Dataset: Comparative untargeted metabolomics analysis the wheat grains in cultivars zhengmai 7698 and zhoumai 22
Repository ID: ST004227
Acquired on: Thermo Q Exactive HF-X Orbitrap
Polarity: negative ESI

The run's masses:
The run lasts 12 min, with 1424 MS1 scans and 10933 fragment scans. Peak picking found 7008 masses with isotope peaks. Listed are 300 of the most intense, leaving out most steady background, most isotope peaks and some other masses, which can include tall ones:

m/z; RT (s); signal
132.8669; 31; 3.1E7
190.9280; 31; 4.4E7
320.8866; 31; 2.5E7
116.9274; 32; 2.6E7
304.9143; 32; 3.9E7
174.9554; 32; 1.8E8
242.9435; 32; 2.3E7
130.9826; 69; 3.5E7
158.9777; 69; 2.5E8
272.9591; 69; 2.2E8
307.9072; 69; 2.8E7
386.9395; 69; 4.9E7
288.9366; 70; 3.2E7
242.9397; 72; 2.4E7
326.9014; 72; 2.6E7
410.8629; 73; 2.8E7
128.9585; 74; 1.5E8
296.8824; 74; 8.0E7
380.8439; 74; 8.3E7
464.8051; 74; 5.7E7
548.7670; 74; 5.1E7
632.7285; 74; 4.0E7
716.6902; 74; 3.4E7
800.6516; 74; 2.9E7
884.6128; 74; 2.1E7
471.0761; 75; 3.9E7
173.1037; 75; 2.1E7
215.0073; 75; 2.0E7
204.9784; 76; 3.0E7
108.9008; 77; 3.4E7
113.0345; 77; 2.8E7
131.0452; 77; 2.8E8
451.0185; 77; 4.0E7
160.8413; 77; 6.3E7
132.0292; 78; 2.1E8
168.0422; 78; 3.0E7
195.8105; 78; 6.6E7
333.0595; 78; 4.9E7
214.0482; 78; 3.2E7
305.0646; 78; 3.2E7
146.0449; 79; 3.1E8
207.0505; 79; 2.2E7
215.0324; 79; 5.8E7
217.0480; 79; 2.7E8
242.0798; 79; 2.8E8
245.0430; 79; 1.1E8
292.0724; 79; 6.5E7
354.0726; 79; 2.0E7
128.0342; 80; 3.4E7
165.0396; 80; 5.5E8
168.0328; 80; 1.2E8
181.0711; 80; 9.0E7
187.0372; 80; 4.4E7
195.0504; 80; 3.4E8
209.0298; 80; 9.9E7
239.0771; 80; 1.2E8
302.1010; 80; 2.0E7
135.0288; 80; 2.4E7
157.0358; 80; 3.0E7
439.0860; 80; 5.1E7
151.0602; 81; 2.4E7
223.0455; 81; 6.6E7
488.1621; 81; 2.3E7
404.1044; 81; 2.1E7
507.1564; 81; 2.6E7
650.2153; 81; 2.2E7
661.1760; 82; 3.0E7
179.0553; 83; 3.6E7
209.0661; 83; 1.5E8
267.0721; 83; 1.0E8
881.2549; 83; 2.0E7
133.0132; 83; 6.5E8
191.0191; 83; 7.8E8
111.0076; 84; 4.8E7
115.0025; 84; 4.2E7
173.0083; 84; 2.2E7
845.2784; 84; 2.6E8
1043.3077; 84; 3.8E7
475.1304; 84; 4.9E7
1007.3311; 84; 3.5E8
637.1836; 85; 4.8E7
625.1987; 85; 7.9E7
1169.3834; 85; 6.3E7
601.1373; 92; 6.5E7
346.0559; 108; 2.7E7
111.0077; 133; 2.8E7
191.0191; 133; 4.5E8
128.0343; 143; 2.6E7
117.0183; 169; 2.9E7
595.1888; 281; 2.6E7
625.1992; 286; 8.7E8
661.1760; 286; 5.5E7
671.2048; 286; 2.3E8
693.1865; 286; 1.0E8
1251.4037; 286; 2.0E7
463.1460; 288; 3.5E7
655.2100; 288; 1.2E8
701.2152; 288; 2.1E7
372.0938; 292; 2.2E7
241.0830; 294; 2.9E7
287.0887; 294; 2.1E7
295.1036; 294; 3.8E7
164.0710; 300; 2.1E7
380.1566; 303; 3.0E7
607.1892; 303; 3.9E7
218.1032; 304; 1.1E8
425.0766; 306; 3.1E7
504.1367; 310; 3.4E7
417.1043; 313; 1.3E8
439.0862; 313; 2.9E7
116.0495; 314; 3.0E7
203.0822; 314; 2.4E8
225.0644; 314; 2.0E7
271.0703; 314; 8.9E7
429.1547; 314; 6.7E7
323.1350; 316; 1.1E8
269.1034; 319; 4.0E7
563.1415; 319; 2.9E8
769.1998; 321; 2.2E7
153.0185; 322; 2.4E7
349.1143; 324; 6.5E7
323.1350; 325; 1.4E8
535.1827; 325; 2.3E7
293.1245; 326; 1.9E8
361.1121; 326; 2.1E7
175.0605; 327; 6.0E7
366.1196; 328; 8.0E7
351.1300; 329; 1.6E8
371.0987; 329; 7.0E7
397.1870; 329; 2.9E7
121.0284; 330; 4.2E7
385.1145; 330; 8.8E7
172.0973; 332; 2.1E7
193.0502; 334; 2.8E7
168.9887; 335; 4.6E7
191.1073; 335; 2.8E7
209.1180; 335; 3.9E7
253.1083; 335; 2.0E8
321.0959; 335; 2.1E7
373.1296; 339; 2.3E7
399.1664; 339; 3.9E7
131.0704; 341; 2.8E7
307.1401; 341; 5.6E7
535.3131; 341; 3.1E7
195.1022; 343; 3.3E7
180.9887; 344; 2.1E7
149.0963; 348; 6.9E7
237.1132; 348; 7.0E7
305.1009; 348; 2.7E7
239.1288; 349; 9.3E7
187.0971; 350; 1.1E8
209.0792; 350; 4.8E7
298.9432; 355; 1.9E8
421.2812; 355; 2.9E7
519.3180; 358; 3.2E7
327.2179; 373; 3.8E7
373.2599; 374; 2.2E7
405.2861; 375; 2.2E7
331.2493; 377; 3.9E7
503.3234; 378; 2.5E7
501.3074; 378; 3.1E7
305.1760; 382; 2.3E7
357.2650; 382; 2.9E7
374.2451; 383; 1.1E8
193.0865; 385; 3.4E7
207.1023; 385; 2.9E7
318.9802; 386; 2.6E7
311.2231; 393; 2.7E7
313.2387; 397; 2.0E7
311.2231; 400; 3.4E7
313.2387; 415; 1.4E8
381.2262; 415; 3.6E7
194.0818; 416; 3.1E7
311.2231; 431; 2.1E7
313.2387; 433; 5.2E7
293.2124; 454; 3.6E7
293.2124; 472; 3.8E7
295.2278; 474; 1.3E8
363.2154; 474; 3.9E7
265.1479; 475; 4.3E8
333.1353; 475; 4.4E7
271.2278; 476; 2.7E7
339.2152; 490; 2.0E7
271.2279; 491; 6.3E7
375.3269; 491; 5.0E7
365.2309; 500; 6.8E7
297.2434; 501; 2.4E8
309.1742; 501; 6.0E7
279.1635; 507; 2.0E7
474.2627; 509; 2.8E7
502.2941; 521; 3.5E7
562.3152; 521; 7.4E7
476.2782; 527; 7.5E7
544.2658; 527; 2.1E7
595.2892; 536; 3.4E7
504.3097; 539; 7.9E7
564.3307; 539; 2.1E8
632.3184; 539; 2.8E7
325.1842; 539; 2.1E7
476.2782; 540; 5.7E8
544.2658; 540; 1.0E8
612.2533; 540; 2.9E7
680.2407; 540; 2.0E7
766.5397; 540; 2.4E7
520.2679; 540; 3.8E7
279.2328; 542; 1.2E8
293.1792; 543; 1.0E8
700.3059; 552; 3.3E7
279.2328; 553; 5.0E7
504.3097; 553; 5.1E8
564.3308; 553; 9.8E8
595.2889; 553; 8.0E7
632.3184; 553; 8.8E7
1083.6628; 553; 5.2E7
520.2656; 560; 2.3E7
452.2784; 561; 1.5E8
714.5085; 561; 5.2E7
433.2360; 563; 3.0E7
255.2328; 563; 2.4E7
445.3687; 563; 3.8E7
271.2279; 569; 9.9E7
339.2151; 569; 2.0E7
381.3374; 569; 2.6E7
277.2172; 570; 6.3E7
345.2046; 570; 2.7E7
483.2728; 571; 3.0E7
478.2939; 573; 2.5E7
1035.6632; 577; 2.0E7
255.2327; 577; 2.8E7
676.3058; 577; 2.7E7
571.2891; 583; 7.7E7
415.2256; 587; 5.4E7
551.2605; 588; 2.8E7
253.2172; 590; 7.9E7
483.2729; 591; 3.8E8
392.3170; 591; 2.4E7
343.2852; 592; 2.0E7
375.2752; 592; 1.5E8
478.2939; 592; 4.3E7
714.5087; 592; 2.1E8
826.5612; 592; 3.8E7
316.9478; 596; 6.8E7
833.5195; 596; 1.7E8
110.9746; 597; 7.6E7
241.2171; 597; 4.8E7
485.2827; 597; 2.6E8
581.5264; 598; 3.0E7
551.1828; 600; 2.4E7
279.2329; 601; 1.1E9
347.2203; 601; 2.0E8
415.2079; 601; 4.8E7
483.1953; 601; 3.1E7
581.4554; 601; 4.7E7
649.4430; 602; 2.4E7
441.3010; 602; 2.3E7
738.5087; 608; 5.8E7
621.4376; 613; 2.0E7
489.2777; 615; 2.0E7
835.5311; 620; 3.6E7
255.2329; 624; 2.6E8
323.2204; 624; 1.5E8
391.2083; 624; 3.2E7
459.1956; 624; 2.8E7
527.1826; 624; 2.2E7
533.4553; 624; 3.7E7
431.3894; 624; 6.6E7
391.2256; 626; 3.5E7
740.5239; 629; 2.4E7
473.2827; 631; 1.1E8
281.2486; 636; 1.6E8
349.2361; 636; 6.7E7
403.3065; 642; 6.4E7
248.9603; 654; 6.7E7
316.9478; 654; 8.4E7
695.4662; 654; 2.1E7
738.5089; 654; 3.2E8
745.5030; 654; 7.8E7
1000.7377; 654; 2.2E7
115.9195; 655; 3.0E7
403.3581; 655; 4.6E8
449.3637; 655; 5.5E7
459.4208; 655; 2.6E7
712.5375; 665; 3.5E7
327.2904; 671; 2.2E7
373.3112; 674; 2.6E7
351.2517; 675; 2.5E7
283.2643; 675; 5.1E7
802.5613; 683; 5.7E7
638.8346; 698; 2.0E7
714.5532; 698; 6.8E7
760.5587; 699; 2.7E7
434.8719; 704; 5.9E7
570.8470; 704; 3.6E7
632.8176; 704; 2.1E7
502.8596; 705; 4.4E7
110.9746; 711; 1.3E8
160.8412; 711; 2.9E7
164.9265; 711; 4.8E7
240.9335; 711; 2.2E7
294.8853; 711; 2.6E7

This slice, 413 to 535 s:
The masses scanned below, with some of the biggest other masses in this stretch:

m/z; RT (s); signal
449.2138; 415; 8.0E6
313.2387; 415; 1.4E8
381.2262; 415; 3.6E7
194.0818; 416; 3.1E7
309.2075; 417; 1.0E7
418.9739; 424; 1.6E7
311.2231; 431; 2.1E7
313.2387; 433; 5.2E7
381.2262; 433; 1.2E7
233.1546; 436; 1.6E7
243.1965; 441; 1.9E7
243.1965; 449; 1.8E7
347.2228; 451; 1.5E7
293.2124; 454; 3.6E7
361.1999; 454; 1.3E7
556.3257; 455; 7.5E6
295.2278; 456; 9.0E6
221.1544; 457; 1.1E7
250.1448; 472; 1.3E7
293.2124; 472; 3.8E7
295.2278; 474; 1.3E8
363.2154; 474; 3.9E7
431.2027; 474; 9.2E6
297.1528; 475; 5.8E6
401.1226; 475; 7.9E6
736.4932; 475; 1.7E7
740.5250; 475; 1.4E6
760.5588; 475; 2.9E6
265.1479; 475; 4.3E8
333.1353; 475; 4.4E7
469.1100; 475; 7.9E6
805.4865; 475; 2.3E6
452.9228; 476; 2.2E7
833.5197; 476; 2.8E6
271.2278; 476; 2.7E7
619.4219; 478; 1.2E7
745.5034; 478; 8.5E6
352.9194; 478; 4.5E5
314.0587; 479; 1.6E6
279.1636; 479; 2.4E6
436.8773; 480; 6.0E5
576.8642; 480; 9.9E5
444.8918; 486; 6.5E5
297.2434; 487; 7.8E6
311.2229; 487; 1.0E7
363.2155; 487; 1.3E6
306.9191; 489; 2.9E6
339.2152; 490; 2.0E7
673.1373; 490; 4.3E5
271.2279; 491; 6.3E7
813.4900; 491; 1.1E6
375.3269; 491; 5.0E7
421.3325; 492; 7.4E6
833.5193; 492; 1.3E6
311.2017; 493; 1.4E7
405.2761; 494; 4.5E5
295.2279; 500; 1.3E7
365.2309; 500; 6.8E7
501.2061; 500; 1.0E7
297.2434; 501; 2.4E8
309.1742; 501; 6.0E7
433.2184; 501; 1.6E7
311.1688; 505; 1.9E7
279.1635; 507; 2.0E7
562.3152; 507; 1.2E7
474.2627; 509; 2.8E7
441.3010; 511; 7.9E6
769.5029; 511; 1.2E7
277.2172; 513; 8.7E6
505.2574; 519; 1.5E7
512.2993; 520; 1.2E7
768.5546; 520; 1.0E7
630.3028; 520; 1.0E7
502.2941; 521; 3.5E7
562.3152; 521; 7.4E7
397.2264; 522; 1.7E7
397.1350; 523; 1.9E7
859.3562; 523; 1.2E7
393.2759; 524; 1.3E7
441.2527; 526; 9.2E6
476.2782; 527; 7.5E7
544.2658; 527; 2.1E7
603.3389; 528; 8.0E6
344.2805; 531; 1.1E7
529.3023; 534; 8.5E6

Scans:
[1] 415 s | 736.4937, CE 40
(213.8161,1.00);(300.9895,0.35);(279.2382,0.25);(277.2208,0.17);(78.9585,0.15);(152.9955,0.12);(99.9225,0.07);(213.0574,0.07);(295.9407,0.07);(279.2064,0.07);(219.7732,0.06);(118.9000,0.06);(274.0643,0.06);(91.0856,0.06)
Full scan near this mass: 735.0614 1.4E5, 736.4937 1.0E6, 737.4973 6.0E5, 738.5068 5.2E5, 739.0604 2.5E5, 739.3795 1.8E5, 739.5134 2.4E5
Best ion formula, uncertain: C41H71NO8P-. A better scan would help confirm this. Some main peaks are unassigned, so the spectrum may be mixed.

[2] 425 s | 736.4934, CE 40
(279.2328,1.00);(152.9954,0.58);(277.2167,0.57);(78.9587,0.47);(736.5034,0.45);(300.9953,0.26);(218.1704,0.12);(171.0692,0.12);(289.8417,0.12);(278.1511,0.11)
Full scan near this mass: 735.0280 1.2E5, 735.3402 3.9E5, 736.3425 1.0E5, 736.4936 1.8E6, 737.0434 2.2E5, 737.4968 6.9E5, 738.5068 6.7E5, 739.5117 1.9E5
Composition C41H71NO8P-; not identified further. (p = 0.99). Class: Glycerophospholipids.
Assigned peaks: 278.1511: C12H25NO4P-; 277.2167: C18H29O2-; 152.9954: C3H6O5P-; 78.9587: O3P-

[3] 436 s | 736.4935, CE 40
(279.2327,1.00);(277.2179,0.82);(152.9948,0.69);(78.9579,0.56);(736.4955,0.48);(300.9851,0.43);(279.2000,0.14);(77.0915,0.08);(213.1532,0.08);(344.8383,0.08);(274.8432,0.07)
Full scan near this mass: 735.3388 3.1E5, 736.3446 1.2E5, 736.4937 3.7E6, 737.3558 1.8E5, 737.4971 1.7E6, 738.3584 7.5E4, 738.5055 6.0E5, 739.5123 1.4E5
Likely formula C41H72NO8P ([M-H]-, ion C41H71NO8P-). (p = 0.96).
Assigned peaks: 736.4955: precursor; 152.9948: C3H6O5P-; 78.9579: O3P-
Possible structures for C41H72NO8P [M-H]- (probability): CCC=CCC=CCC=CCCCCCCCC(=O)OCC(O)COP(=O)(O)OCCNC(=O)CCCCCCCC=CCC=CCCCCC, p=0.29; other, p=0.71

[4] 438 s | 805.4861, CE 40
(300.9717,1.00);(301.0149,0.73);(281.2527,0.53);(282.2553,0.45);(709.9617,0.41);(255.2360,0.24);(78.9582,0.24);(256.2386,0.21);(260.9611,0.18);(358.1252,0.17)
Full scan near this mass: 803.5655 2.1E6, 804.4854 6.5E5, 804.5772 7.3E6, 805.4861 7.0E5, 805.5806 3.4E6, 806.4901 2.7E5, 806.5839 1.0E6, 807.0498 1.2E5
Best ion formula, uncertain: C41H74O13P-. Some main peaks are unassigned, so the spectrum may be mixed. The spectrum may be mixed.

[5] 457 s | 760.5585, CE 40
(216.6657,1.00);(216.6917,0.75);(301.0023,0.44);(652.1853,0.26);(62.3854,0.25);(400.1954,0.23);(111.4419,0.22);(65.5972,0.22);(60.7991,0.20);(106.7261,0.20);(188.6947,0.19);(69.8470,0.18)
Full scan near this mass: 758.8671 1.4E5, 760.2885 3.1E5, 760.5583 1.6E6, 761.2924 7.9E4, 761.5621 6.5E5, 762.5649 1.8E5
Best ion formula, uncertain: C41H78NO11-. Another ion of the same compound would help confirm this. Some main peaks are unassigned, so the spectrum may be mixed.

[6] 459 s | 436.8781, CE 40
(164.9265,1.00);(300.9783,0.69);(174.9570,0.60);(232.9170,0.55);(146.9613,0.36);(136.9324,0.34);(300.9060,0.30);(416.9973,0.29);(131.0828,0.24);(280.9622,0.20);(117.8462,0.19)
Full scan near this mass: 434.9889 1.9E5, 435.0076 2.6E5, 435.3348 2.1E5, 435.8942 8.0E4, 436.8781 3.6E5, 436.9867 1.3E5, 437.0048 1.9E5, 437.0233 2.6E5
Reads as inorganic or metal-containing ion. (p = 0.80) The spectrum may be mixed.

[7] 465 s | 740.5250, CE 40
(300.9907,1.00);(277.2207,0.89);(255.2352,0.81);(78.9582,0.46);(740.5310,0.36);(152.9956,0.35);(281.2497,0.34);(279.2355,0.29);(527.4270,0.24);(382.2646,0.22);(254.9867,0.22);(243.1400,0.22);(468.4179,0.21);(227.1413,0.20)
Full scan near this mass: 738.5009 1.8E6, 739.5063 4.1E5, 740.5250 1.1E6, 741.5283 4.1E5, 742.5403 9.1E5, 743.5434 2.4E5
Composition C41H75NO8P-; not identified further. A better scan would help confirm this.

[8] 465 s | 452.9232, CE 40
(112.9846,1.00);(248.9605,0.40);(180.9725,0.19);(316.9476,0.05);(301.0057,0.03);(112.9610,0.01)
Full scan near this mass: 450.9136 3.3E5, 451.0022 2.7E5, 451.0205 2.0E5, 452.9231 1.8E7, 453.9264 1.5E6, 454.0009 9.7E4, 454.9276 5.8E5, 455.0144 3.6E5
Reads as inorganic or metal-containing ion. (p = 0.80)

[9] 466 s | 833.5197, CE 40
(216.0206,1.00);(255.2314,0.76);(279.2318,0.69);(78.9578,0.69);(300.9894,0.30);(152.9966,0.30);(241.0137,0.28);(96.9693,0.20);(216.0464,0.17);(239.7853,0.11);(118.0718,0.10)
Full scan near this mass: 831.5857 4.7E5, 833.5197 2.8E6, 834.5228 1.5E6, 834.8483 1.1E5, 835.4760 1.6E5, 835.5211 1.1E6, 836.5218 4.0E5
Likely formula C43H79O13P ([M-H]-, ion C43H78O13P-). (p = 0.92).
Assigned peaks: 279.2318: C18H31O2-; 255.2314: C16H31O2-; 96.9693: H2O4P-; 78.9578: O3P-

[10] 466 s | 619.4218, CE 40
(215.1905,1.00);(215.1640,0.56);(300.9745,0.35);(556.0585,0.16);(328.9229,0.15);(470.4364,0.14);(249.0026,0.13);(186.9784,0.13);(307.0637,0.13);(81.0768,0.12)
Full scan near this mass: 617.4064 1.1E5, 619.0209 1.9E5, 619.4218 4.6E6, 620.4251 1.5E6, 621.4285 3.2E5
Best ion formula, uncertain: C36H59O8-. A better scan would help confirm this. Some main peaks are unassigned, so the spectrum may be mixed.

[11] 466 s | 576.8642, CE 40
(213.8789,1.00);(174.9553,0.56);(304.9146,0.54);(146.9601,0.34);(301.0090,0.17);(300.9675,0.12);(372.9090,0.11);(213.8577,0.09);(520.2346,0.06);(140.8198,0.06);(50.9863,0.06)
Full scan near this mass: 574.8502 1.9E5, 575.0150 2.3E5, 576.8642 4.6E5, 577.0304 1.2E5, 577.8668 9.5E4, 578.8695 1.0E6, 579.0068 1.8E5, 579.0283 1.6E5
Reads as inorganic or metal-containing ion. A better scan would help confirm this. (p = 0.78)

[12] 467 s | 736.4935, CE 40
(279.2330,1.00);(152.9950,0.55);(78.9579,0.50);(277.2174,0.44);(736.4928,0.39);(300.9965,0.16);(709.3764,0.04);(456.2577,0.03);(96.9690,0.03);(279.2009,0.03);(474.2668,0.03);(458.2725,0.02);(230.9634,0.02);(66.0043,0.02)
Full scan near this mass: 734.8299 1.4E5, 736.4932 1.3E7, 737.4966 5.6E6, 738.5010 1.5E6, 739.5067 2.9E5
Best ion formula, uncertain: C41H71NO8P-. A better scan would help confirm this.

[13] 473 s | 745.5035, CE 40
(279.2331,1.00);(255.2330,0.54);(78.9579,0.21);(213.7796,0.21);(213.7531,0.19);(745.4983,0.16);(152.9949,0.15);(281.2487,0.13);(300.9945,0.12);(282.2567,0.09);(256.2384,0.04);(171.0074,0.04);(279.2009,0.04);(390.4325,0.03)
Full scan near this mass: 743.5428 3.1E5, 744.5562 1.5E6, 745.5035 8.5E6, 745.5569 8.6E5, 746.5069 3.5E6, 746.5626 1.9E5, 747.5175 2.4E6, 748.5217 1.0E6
PG 16:0_18:2, C40H75O10P, [M-H]-; phosphatidylglycerol (or its isomer BMP) by its class-specific fragments.
Assigned peaks: 745.4983: precursor; 152.9949: C3H6O5P-; 78.9579: O3P-

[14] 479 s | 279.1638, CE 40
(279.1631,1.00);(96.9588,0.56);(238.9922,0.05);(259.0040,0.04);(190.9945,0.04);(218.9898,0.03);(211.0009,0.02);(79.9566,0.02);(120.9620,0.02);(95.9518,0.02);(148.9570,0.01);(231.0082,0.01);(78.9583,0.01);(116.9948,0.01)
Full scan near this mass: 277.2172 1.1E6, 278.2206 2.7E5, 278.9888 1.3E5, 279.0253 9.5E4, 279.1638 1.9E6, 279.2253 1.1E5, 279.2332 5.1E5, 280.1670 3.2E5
Likely formula C13H28O4S ([M-H]-, ion C13H27O4S-). (p = 0.92). Class: Organic sulfuric acids and derivatives.
Assigned peaks: 279.1631: precursor; 96.9588: HO4S- (C13H26 lost)
Possible structures for C13H28O4S [M-H]- (probability): tridecyl hydrogen sulfate, CCCCCCCCCCCCCOS(=O)(=O)O, p=0.19; 2-methyldodecyl hydrogen sulfate, CCCCCCCCCCC(C)COS(=O)(=O)O, p=0.03; other, p=0.78

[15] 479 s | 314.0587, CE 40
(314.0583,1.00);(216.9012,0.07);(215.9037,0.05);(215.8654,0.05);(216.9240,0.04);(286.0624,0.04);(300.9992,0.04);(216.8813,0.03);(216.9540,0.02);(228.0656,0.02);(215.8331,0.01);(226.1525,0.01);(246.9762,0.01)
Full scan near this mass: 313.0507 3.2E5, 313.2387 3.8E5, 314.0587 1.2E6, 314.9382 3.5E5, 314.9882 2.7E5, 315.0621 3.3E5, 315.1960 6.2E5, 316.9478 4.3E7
Reads as inorganic or metal-containing ion. (p = 0.65)

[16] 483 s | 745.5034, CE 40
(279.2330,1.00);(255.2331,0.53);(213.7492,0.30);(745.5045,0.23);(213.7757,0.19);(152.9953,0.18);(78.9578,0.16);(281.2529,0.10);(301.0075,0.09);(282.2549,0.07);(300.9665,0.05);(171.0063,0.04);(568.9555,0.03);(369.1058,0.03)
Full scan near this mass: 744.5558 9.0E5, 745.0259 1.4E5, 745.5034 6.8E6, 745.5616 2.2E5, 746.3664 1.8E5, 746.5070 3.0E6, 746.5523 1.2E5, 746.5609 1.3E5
phosphatidylglycerol (or its isomer BMP); PG 16:0_18:2; C40H75O10P; [M-H]-. Chain lengths come from the fragments; sn-positions and double-bond positions are open.
Assigned peaks: 745.5045: precursor; 152.9953: C3H6O5P-; 78.9578: O3P-

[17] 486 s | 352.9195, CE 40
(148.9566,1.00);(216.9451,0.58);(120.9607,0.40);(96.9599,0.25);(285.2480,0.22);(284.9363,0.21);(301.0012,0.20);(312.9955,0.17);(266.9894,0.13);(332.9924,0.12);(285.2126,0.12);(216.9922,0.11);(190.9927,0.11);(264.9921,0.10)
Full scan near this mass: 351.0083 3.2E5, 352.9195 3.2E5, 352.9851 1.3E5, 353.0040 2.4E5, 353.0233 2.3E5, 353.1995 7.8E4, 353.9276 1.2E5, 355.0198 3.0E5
Reads as inorganic or metal-containing ion. (p = 0.80) The spectrum may be mixed.

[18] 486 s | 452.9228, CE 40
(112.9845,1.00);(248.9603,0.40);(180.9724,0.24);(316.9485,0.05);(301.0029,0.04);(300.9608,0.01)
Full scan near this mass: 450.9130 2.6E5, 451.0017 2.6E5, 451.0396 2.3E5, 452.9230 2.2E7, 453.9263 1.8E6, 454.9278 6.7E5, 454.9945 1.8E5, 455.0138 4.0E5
Reads as inorganic or metal-containing ion. (p = 0.80)

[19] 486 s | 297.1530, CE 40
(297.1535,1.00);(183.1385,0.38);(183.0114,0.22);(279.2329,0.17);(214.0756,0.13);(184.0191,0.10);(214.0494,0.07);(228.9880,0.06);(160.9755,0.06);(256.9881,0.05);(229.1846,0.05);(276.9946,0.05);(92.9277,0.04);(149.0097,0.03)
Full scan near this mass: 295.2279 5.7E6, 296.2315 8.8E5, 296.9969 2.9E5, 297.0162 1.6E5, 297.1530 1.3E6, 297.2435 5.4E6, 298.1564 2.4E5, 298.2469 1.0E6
Likely formula C16H26O3S ([M-H]-, ion C16H25O3S-). A better scan would help confirm this. (p = 0.93) The spectrum may be mixed.
Assigned peaks: 297.1535: precursor; 184.0191: C8H8O3S-•; 183.1385: C11H19O2- (C5H6OS lost); 183.0114: C8H7O3S- (C8H18 lost)
Possible structures for C16H26O3S [M-H]- (probability): 4-decan-3-ylbenzenesulfonic acid, CCCCCCCC(CC)c1ccc(S(=O)(=O)O)cc1, p=0.17; 4-decan-2-ylbenzenesulfonic acid, CCCCCCCCC(C)c1ccc(S(=O)(=O)O)cc1, p=0.06; 4-decylbenzenesulfonic acid, CCCCCCCCCCc1ccc(S(=O)(=O)O)cc1, p=0.04; 4-decan-5-ylbenzenesulfonic acid, CCCCCC(CCCC)c1ccc(S(=O)(=O)O)cc1, p=0.04; C10-LAS, CCCCCCC(CCC)c1ccc(S(=O)(=O)O)cc1, p=0.03; other, p=0.66

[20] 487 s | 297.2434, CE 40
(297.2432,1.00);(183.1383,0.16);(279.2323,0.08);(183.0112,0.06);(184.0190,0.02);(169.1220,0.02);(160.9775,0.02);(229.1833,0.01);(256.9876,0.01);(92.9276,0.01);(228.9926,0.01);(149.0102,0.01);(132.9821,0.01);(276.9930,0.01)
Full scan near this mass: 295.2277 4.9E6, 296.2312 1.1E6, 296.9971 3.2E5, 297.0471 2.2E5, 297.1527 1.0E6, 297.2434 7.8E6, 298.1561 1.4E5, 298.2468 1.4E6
Composition C18H33O3-; not identified further. (p = 1.00).
Assigned peaks: 297.2432: precursor; 279.2323: C18H31O2- (H2O lost); 183.1383: C11H19O2- (C7H14O lost); 169.1220: C10H17O2- (C8H16O lost)

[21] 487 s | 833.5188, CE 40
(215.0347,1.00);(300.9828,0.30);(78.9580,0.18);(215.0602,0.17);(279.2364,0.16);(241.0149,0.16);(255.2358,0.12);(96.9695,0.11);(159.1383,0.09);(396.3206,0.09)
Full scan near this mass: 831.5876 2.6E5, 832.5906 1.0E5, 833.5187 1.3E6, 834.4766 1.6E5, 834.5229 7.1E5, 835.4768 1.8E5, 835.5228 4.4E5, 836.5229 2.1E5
Best ion formula, uncertain: C43H78O13P-.

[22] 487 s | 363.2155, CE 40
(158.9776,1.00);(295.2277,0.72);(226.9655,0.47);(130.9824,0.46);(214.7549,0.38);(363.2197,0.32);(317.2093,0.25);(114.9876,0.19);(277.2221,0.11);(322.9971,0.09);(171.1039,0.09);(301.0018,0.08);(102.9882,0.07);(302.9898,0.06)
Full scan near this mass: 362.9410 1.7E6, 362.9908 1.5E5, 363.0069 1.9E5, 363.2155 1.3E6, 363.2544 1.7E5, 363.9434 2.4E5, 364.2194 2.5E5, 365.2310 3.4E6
Composition C19H32NaO5-; not identified further. Another ion of the same compound would help confirm this. Some main peaks are unassigned, so the spectrum may be mixed. The spectrum may be mixed.

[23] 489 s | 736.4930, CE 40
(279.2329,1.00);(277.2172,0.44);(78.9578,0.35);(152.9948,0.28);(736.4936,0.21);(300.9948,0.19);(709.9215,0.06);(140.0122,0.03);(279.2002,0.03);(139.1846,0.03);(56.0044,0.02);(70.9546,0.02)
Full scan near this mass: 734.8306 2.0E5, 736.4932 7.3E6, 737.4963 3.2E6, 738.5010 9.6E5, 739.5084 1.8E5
[M-H]- of PE 18:2_18:3, C41H72NO8P (rule-based lipid annotation).
Assigned peaks: 736.4936: precursor; 152.9948: C3H6O5P-; 78.9578: O3P-

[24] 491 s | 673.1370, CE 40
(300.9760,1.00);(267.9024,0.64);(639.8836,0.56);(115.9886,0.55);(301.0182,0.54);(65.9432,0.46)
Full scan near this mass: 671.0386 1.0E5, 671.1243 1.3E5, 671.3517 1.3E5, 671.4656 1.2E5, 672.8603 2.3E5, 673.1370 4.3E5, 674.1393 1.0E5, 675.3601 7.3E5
Reads as inorganic or metal-containing ion. (p = 0.65)

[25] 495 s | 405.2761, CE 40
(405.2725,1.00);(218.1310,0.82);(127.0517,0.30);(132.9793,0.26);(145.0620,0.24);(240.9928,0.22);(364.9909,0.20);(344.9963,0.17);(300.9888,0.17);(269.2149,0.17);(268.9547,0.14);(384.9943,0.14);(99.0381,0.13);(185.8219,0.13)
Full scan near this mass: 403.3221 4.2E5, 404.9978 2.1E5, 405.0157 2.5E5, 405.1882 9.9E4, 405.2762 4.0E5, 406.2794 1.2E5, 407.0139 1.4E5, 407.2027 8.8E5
Best ion formula, uncertain: C23H37N2O4-. A better scan would help confirm this. The spectrum may be mixed.

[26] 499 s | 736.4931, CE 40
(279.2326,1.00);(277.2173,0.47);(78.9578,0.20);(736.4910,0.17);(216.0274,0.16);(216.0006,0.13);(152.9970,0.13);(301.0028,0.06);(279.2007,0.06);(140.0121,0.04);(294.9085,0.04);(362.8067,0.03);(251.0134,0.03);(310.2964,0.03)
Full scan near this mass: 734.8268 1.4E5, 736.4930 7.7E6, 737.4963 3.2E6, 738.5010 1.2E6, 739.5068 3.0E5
phosphatidylethanolamine; PE 18:2_18:3; C41H72NO8P; [M-H]-. Double-bond positions are not determined.
Assigned peaks: 736.4910: precursor; 216.0274: C4H11NO7P-; 78.9578: O3P-

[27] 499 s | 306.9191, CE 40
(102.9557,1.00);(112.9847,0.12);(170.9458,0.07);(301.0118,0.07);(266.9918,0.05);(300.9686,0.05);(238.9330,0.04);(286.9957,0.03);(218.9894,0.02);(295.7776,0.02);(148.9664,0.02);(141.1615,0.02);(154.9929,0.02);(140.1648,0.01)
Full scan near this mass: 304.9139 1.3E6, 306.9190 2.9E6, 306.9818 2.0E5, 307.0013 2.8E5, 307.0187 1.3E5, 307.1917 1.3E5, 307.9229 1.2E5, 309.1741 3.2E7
Reads as inorganic or metal-containing ion. (p = 0.80)

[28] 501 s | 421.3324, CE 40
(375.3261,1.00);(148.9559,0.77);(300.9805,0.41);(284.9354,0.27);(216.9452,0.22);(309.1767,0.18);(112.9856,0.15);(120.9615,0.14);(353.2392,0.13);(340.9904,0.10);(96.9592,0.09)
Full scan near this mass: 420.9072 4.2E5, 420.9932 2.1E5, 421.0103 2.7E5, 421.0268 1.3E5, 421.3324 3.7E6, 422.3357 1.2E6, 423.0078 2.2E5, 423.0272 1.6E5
Composition C26H45O4-; not identified further. Some main peaks are unassigned, so the spectrum may be mixed.

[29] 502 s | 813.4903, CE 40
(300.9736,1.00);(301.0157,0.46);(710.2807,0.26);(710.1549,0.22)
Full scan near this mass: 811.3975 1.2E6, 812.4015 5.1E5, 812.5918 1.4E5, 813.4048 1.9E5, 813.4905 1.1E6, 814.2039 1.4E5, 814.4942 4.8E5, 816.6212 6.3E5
Best ion formula, uncertain: C43H74O12P-. Another ion of the same compound would help confirm this. (p = 0.75).
Assigned peaks: 300.9736: C10H6O9P-

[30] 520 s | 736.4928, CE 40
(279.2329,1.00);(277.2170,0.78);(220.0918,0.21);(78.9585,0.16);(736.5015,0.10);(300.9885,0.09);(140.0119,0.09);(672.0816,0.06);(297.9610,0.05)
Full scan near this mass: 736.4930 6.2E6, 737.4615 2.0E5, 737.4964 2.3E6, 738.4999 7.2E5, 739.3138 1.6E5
Lipid: PE 18:2_18:3 (C41H72NO8P, [M-H]-).
Assigned peaks: 140.0119: C2H7NO4P-; 78.9585: O3P-

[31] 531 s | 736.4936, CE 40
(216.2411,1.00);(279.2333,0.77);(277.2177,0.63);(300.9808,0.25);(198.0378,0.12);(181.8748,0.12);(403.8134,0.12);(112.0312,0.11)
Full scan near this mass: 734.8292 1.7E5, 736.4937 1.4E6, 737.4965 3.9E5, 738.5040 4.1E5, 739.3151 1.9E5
Composition C41H71NO8P-; not identified further. A better scan would help confirm this.

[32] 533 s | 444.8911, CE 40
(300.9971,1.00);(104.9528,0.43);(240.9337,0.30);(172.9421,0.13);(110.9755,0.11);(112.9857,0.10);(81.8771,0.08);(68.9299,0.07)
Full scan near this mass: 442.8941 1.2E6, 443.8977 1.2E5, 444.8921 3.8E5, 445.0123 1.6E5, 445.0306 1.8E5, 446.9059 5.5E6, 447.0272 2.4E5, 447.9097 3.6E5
Reads as inorganic or metal-containing ion. (p = 0.65)

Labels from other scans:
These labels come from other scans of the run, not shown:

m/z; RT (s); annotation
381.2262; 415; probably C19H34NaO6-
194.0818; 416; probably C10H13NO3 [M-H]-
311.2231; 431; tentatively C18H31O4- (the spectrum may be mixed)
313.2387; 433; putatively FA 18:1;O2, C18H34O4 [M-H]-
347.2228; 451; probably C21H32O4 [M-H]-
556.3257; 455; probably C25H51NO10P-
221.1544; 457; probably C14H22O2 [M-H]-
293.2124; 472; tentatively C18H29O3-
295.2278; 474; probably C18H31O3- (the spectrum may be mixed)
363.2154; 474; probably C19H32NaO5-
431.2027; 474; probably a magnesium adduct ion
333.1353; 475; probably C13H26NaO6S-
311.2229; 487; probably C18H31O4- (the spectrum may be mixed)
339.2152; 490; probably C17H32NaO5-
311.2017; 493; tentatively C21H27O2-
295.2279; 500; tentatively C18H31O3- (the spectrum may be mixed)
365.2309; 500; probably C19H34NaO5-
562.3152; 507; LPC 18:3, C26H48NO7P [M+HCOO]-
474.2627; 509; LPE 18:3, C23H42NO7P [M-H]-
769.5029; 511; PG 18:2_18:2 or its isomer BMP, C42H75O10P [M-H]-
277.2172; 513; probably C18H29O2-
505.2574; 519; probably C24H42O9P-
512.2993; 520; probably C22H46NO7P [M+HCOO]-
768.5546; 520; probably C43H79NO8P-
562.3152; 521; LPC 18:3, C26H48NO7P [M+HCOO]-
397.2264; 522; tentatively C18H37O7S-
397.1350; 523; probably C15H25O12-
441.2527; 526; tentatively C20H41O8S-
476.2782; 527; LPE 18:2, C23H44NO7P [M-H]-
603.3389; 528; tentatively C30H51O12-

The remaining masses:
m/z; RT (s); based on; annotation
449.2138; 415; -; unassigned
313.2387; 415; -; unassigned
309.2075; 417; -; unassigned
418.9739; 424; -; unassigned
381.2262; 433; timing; probably [M-H+HCOONa]- of the molecule that gives 313.2387 (putatively FA 18:1;O2)
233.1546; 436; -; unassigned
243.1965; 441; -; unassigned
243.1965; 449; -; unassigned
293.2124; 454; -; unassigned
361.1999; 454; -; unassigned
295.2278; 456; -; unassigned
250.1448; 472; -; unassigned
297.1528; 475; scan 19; probably C16H26O3S [M-H]- (the spectrum may be mixed)
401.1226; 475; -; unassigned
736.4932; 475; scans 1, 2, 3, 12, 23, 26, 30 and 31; PE 18:2_18:3, C41H72NO8P [M-H]-
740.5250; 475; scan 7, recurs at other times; probably C41H75NO8P- (perhaps background, or a peak's tail)
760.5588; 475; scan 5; tentatively C41H78NO11- (the spectrum may be mixed)
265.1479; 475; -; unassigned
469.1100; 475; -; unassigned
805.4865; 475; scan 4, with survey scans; probably an isotope peak of 804.4819, and not the ion that its scan alone suggests
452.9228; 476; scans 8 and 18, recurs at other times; probably an inorganic or metal-containing ion (perhaps background, or a peak's tail)
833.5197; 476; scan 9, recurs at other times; probably C43H79O13P [M-H]- (perhaps background, or a peak's tail)
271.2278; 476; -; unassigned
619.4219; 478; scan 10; tentatively C36H59O8- (the spectrum may be mixed)
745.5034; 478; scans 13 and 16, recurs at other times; PG 16:0_18:2 or its isomer BMP, C40H75O10P [M-H]- (perhaps background, or a peak's tail)
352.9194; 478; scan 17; probably an inorganic or metal-containing ion
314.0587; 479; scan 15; probably an inorganic or metal-containing ion
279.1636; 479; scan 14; probably C13H28O4S [M-H]-
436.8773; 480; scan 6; probably an inorganic or metal-containing ion
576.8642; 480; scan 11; probably an inorganic or metal-containing ion
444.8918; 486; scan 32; probably an inorganic or metal-containing ion
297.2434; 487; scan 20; C18H33O3-
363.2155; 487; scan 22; probably C19H32NaO5- (the spectrum may be mixed)
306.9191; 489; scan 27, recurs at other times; probably an inorganic or metal-containing ion (perhaps background, or a peak's tail)
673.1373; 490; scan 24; probably an inorganic or metal-containing ion
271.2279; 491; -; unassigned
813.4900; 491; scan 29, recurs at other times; tentatively C43H74O12P- (perhaps background, or a peak's tail)
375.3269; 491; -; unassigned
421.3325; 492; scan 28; probably C26H45O4- (the spectrum may be mixed)
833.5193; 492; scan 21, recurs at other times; tentatively C43H78O13P- (perhaps background, or a peak's tail)
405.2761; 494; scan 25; tentatively C23H37N2O4- (the spectrum may be mixed)
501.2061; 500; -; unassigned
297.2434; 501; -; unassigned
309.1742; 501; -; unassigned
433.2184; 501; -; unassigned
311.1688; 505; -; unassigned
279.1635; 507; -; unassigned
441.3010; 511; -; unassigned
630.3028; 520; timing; probably [M+HCOO+HCOONa]- of the molecule that gives 562.3152 (LPC 18:3)
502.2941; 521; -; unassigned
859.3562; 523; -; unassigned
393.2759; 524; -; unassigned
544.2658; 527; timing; probably [M-H+HCOONa]- of the molecule that gives 476.2782 (LPE 18:2)
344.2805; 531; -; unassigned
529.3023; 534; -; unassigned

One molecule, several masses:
- At 433 s, 2 masses probably come from one molecule, putatively FA 18:1;O2 (C18H34O4): 313.2387 [M-H]- and 381.2262 [M-H+HCOONa]-.
- At 521 s, 2 masses probably come from one molecule, LPC 18:3 (C26H48NO7P): 562.3152 [M+HCOO]- and 630.3028 [M+HCOO+HCOONa]-.
- At 527 s, 2 masses probably come from one molecule, LPE 18:2 (C23H44NO7P): 476.2782 [M-H]- and 544.2658 [M-H+HCOONa]-.